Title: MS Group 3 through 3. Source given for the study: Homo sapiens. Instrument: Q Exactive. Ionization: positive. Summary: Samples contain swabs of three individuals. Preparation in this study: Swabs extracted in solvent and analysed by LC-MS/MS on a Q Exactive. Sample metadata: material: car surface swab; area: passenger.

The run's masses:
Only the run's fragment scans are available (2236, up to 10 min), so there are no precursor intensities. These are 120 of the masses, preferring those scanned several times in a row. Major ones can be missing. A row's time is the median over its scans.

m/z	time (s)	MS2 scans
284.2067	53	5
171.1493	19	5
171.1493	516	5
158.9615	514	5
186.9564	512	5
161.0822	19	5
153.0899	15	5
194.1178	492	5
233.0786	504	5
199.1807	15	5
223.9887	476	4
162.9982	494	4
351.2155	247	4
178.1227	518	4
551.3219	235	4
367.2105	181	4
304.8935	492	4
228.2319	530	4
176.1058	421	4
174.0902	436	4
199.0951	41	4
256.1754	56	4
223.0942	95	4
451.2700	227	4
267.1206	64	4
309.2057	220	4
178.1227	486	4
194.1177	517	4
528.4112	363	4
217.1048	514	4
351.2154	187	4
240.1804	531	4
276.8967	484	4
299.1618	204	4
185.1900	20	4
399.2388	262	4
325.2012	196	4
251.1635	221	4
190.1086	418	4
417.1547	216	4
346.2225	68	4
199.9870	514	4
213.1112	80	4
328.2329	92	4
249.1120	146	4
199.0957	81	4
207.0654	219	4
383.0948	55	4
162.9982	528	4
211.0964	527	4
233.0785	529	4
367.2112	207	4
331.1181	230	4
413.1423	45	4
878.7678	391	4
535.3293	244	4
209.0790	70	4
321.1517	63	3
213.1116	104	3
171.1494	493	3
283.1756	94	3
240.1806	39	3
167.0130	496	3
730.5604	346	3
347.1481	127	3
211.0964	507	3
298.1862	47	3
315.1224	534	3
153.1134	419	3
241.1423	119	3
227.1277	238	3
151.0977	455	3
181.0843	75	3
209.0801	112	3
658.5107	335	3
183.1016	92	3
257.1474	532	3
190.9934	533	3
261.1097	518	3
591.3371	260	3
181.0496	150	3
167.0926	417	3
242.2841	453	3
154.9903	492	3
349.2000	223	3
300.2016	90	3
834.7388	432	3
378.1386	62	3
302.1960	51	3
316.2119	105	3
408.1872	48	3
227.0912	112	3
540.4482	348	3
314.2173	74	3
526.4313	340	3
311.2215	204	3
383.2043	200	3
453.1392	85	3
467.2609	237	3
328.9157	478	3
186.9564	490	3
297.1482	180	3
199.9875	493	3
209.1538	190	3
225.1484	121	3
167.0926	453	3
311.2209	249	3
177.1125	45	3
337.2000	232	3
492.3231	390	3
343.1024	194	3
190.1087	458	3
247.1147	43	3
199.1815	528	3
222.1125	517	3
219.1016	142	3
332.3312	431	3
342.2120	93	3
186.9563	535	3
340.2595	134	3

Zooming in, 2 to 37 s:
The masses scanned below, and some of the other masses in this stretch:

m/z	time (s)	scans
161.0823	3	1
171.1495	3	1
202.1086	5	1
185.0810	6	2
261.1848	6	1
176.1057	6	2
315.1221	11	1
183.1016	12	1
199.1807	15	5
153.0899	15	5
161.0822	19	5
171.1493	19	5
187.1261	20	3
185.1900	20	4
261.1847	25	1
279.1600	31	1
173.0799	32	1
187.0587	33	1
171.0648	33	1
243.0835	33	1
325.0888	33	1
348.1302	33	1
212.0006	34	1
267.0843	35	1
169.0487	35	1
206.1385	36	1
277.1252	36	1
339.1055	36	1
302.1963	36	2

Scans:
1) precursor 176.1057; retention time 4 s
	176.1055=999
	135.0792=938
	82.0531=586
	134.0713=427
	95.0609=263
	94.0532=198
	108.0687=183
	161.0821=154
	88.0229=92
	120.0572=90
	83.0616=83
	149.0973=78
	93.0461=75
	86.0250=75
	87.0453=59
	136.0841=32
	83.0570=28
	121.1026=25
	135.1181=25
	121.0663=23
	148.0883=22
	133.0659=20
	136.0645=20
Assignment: Small ions: 134.0713 C7H8N3+.

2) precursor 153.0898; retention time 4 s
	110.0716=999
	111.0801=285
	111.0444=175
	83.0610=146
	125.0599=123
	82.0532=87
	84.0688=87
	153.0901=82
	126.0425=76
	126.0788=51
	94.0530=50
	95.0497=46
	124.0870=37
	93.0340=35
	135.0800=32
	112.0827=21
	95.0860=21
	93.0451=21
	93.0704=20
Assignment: Likely formula C9H12O2 ([M+H]+, ion C9H13O2+).

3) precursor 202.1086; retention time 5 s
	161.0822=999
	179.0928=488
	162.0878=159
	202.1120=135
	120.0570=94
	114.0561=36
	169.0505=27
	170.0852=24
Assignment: Ion formula C10H12N5+; adduct and structure open. Estimated probability 0.99.
Peak formulas, by exact mass: m/z 161.0822 C8H9N4+

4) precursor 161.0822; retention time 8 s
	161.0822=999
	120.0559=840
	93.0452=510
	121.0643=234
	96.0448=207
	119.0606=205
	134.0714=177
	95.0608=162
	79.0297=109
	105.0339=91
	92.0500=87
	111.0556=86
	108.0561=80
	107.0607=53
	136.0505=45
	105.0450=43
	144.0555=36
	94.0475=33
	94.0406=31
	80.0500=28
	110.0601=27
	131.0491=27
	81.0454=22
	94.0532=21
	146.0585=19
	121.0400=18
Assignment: Ion formula C8H9N4+; adduct and structure open. Estimated probability 0.97.
Peak formulas, by exact mass: m/z 79.0297 C4H3N2+; m/z 92.0500 C6H6N+; m/z 93.0452 C5H5N2+; m/z 95.0608 C5H7N2+; m/z 105.0450 C6H5N2+; m/z 107.0607 C6H7N2+; m/z 108.0561 C5H6N3+; m/z 119.0606 C7H7N2+; m/z 120.0559 C6H6N3+; m/z 121.0643 C6H7N3+•; m/z 134.0714 C7H8N3+; m/z 144.0555 C8H6N3+; m/z 161.0822 C8H9N4+ (precursor)

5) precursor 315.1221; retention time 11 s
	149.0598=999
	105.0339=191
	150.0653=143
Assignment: Likely Diethylene glycol dibenzoate, O=C(OCCOCCOC(=O)c1ccccc1)c1ccccc1 or a close isomer (C18H18O5, [M+H]+). Estimated probability 0.89.
Peak formulas, by exact mass: m/z 105.0339 C7H5O+; m/z 149.0598 C9H9O2+
Possible structures for C18H18O5 [M+H]+ (probability): 42% Diethylene glycol dibenzoate, O=C(OCCOCCOC(=O)c1ccccc1)c1ccccc1; 58% not listed

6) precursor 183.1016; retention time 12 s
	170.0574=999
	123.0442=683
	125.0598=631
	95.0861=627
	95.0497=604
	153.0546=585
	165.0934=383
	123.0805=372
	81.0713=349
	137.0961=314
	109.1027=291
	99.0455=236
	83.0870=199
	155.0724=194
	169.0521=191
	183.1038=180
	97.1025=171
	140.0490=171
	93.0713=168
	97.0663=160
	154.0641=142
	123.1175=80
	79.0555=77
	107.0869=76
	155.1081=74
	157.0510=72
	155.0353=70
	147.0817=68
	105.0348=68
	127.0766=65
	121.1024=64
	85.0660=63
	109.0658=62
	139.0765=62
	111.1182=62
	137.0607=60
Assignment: Tentative composition C10H15O3+. The call may need more than this one scan. Estimated probability 0.71.
Peak formulas, by exact mass: m/z 95.0497 C6H7O+; m/z 95.0861 C7H11+; m/z 109.0658 C7H9O+; m/z 123.0442 C7H7O2+; m/z 123.0805 C8H11O+; m/z 125.0598 C7H9O2+; m/z 137.0607 C8H9O2+; m/z 137.0961 C9H13O+; m/z 153.0546 C8H9O3+; m/z 183.1038 C10H15O3+ (precursor)

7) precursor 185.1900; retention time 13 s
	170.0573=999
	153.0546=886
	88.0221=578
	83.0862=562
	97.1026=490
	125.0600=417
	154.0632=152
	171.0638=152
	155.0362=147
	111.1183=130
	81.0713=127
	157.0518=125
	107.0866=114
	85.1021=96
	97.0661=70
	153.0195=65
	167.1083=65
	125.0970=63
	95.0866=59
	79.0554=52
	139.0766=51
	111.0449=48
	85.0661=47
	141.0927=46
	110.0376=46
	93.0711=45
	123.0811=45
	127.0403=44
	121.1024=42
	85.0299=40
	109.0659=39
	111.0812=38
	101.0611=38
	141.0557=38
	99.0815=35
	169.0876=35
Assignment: Likely formula C12H24O ([M+H]+, ion C12H25O+). Some main peaks are unassigned, so the spectrum may be mixed.

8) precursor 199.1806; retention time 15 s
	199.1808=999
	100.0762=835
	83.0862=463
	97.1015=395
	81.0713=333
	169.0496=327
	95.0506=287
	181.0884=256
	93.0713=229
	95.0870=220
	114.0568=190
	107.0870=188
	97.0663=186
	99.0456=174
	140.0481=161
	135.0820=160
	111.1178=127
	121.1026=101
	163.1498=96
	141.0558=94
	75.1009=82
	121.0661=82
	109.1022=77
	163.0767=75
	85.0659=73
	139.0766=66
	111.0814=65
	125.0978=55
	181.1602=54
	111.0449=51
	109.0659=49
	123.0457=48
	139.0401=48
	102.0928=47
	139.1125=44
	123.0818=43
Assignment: Tentative composition C11H23N2O+. The call may need more than this one scan.

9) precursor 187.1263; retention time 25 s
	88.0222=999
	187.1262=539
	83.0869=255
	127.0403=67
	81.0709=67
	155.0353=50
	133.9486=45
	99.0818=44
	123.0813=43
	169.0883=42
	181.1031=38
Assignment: Tentatively 3-cyclohexyl-1,1-dimethylthiourea, CN(C)C(=S)NC1CCCCC1 (C9H18N2S, [M+H]+). Estimated probability 0.63.
Peak formulas, by exact mass: m/z 81.0709 C6H9+; m/z 88.0222 C3H6NS+; m/z 187.1262 C9H19N2S+ (precursor)
Possible structures for C9H18N2S [M+H]+ (probability): 63% 3-cyclohexyl-1,1-dimethylthiourea, CN(C)C(=S)NC1CCCCC1; 37% not listed

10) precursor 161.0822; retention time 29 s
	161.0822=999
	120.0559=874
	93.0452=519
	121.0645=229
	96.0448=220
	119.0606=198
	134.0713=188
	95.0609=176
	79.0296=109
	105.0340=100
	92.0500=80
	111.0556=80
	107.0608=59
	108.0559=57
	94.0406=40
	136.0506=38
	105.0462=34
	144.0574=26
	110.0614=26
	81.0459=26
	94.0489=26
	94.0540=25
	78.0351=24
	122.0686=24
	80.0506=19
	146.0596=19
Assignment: Ion formula C8H9N4+; adduct and structure open. Estimated probability 0.97.
Peak formulas, by exact mass: m/z 79.0296 C4H3N2+; m/z 92.0500 C6H6N+; m/z 93.0452 C5H5N2+; m/z 94.0406 C4H4N3+; m/z 95.0609 C5H7N2+; m/z 107.0608 C6H7N2+; m/z 108.0559 C5H6N3+; m/z 119.0606 C7H7N2+; m/z 120.0559 C6H6N3+; m/z 121.0645 C6H7N3+•; m/z 134.0713 C7H8N3+; m/z 161.0822 C8H9N4+ (precursor)

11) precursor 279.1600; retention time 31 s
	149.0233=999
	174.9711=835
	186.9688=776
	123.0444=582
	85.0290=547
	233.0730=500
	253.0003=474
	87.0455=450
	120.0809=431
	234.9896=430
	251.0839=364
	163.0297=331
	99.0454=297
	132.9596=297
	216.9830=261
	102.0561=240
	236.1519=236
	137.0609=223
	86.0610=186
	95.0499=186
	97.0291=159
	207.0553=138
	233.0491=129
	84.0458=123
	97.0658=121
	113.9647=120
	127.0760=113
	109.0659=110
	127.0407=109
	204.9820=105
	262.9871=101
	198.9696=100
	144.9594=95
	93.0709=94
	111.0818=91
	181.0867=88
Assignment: Small ions: 127.0760 C7H11O2+, 123.0444 C7H7O2+, 120.0809 C8H10N+, 97.0291 C5H5O2+, 95.0499 C6H7O+, 85.0290 C4H5O2+. Often a marker: 120.0809 (phenylalanine immonium); isomers are possible.

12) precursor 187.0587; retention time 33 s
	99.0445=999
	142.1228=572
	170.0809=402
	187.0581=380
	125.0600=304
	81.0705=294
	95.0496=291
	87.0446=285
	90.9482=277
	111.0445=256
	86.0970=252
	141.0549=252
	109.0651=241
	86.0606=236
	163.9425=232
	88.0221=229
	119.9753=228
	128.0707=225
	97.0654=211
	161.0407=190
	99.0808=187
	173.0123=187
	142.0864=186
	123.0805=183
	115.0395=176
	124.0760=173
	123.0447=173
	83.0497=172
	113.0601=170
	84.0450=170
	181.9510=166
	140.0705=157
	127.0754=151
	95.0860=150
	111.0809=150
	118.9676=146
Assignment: Small ions: 141.0549 C7H9O3+, 127.0754 C7H11O2+, 125.0600 C7H9O2+, 115.0395 C5H7O3+, 113.0601 C6H9O2+, 111.0809 C7H11O+, 111.0445 C6H7O2+, 109.0651 C7H9O+, 99.0808 C6H11O+, 99.0445 C5H7O2+, 95.0496 C6H7O+, 87.0446 C4H7O2+, 84.0450 C4H6NO+. Often a marker: 84.0450 (glutamate or glutamine fragment); isomers are possible.

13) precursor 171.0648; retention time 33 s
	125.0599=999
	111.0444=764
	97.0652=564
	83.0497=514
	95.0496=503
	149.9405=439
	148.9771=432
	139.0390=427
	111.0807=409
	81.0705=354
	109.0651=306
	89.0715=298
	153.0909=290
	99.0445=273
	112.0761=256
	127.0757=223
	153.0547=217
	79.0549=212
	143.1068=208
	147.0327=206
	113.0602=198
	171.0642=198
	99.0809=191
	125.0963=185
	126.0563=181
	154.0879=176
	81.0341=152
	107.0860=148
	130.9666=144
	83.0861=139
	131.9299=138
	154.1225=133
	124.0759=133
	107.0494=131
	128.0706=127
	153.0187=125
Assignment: Ion formula C8H11O4+; adduct and structure open. May be an in-source fragment. Estimated probability 1.00.
Peak formulas, by exact mass: m/z 79.0549 C6H7+; m/z 81.0341 C5H5O+; m/z 81.0705 C6H9+; m/z 83.0497 C5H7O+; m/z 83.0861 C6H11+; m/z 95.0496 C6H7O+; m/z 97.0652 C6H9O+; m/z 99.0445 C5H7O2+; m/z 99.0809 C6H11O+; m/z 107.0494 C7H7O+; m/z 109.0651 C7H9O+; m/z 111.0444 C6H7O2+; m/z 113.0602 C6H9O2+; m/z 125.0599 C7H9O2+; m/z 127.0757 C7H11O2+; m/z 139.0390 C7H7O3+; m/z 153.0547 C8H9O3+; m/z 171.0642 C8H11O4+ (precursor)

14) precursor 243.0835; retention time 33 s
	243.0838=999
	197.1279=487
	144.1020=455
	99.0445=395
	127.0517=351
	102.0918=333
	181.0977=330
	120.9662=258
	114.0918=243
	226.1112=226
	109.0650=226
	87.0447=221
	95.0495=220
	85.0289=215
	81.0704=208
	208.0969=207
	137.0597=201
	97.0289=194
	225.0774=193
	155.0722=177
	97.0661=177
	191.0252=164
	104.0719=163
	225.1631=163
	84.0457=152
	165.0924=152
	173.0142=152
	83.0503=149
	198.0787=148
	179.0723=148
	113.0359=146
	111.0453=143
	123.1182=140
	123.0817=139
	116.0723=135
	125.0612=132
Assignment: Tentative composition C9H16NaO6+. This ion alone may not settle the call.

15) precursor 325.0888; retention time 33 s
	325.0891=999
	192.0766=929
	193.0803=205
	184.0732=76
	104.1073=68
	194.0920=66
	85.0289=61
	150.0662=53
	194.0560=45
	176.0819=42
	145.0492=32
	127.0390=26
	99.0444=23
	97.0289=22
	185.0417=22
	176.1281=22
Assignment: Tentative composition C13H18NaO8+. Estimated probability 0.85.
Peak formulas, by exact mass: m/z 85.0289 C4H5O2+; m/z 325.0891 C13H18NaO8+ (precursor)

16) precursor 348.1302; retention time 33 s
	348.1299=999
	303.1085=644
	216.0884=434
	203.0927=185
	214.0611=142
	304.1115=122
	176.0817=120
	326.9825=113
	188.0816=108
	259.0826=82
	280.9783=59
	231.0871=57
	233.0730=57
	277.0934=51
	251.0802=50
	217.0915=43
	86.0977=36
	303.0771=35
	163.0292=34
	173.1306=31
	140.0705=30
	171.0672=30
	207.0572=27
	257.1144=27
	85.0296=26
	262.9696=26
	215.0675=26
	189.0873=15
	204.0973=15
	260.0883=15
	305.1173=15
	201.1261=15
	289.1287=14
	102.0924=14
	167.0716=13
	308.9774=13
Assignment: Likely Kinetin Riboside, OCC1OC(n2cnc3c(NCc4ccco4)ncnc32)C(O)C1O or a close isomer (C15H17N5O5, [M+H]+). A better scan would help confirm this. Estimated probability 0.78.
Peak formulas, by exact mass: m/z 140.0705 C7H10NO2+; m/z 171.0672 C9H7N4+; m/z 176.0817 C9H10N3O+; m/z 188.0816 C10H10N3O+; m/z 203.0927 C10H11N4O+; m/z 214.0611 C11H8N3O2+; m/z 216.0884 C10H10N5O+; m/z 231.0871 C11H11N4O2+; m/z 259.0826 C12H11N4O3+; m/z 277.0934 C12H13N4O4+; m/z 303.1085 C14H15N4O4+; m/z 348.1299 C15H18N5O5+ (precursor)
Possible structures for C15H17N5O5 [M+H]+ (probability): 38% Kinetin Riboside, OCC1OC(n2cnc3c(NCc4ccco4)ncnc32)C(O)C1O; 62% not listed

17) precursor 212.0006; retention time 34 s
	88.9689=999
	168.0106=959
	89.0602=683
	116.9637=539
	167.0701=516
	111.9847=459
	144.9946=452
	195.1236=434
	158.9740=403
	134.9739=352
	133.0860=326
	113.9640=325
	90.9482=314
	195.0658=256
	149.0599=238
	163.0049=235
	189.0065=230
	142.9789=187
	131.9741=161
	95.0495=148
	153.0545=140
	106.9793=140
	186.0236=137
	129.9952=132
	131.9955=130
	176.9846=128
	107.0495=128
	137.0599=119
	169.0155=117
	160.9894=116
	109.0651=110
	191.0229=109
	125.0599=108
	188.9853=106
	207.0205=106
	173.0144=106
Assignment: Probably not a sample metabolite as such: iron adduct ion, FeC7H10NO3+. Estimated probability 0.93.

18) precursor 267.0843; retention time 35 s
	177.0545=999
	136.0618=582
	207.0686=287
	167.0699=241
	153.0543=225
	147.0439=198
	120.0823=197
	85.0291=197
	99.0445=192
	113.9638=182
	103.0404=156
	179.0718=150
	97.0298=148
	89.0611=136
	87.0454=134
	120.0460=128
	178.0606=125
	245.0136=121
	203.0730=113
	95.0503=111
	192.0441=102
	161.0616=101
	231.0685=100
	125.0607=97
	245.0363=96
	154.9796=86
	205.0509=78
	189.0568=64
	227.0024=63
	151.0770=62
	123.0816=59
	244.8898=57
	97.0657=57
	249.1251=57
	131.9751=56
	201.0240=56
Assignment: Small ions: 136.0618 C5H6N5+, 99.0445 C5H7O2+, 85.0291 C4H5O2+. Often a marker: 136.0618 (protonated adenine); isomers are possible.

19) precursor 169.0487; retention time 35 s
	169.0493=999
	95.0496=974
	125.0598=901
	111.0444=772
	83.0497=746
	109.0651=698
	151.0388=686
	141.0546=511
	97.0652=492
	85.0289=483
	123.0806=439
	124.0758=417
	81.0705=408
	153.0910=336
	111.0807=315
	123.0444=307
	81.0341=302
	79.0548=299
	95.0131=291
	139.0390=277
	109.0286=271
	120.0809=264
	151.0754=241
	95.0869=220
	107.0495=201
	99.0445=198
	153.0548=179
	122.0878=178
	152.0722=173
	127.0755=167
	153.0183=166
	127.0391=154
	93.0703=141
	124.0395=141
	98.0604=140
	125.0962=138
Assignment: Mass differences fit H2O to 151.0388, CO to 141.0546, CO2 to 125.0598, C2H2O3 to 95.0496. Small ions: 153.0548 C8H9O3+, 141.0546 C7H9O3+, 139.0390 C7H7O3+, 127.0391 C6H7O3+, 125.0598 C7H9O2+, 124.0395 C6H6NO2+, 123.0444 C7H7O2+, 111.0444 C6H7O2+, 109.0651 C7H9O+, 109.0286 C6H5O2+, 107.0495 C7H7O+, 99.0445 C5H7O2+, 97.0652 C6H9O+, 95.0496 C6H7O+, 95.0131 C5H3O2+, 93.0703 C7H9+, 85.0289 C4H5O2+, 83.0497 C5H7O+, 81.0705 C6H9+, 81.0341 C5H5O+, 79.0548 C6H7+.

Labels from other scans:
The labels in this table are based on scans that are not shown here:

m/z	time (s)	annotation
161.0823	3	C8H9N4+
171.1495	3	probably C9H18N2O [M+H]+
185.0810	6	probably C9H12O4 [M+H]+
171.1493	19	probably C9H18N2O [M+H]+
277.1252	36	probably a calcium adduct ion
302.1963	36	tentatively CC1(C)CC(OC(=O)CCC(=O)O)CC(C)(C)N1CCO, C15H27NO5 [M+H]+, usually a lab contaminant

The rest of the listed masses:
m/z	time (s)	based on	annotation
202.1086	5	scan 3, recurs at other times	C10H12N5+ (perhaps background, or a peak's tail)
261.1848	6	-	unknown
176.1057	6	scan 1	unknown
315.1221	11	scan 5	likely Diethylene glycol dibenzoate or an isomer, C18H18O5 [M+H]+, usually a lab contaminant
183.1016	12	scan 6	tentatively C10H15O3+
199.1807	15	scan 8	tentatively C11H23N2O+
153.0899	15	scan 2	probably C9H12O2 [M+H]+
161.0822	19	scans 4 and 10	C8H9N4+
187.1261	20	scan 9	tentatively 3-cyclohexyl-1,1-dimethylthiourea, C9H18N2S [M+H]+
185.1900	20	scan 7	probably C12H24O [M+H]+ (the spectrum may be mixed)
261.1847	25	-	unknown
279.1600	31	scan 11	unknown
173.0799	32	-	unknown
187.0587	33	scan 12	unknown
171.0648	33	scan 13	C8H11O4+
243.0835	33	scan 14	tentatively C9H16NaO6+
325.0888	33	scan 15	tentatively C13H18NaO8+
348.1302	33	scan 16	likely Kinetin Riboside or an isomer, C15H17N5O5 [M+H]+
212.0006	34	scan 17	probably an iron adduct ion
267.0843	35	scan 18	unknown
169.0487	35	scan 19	unknown
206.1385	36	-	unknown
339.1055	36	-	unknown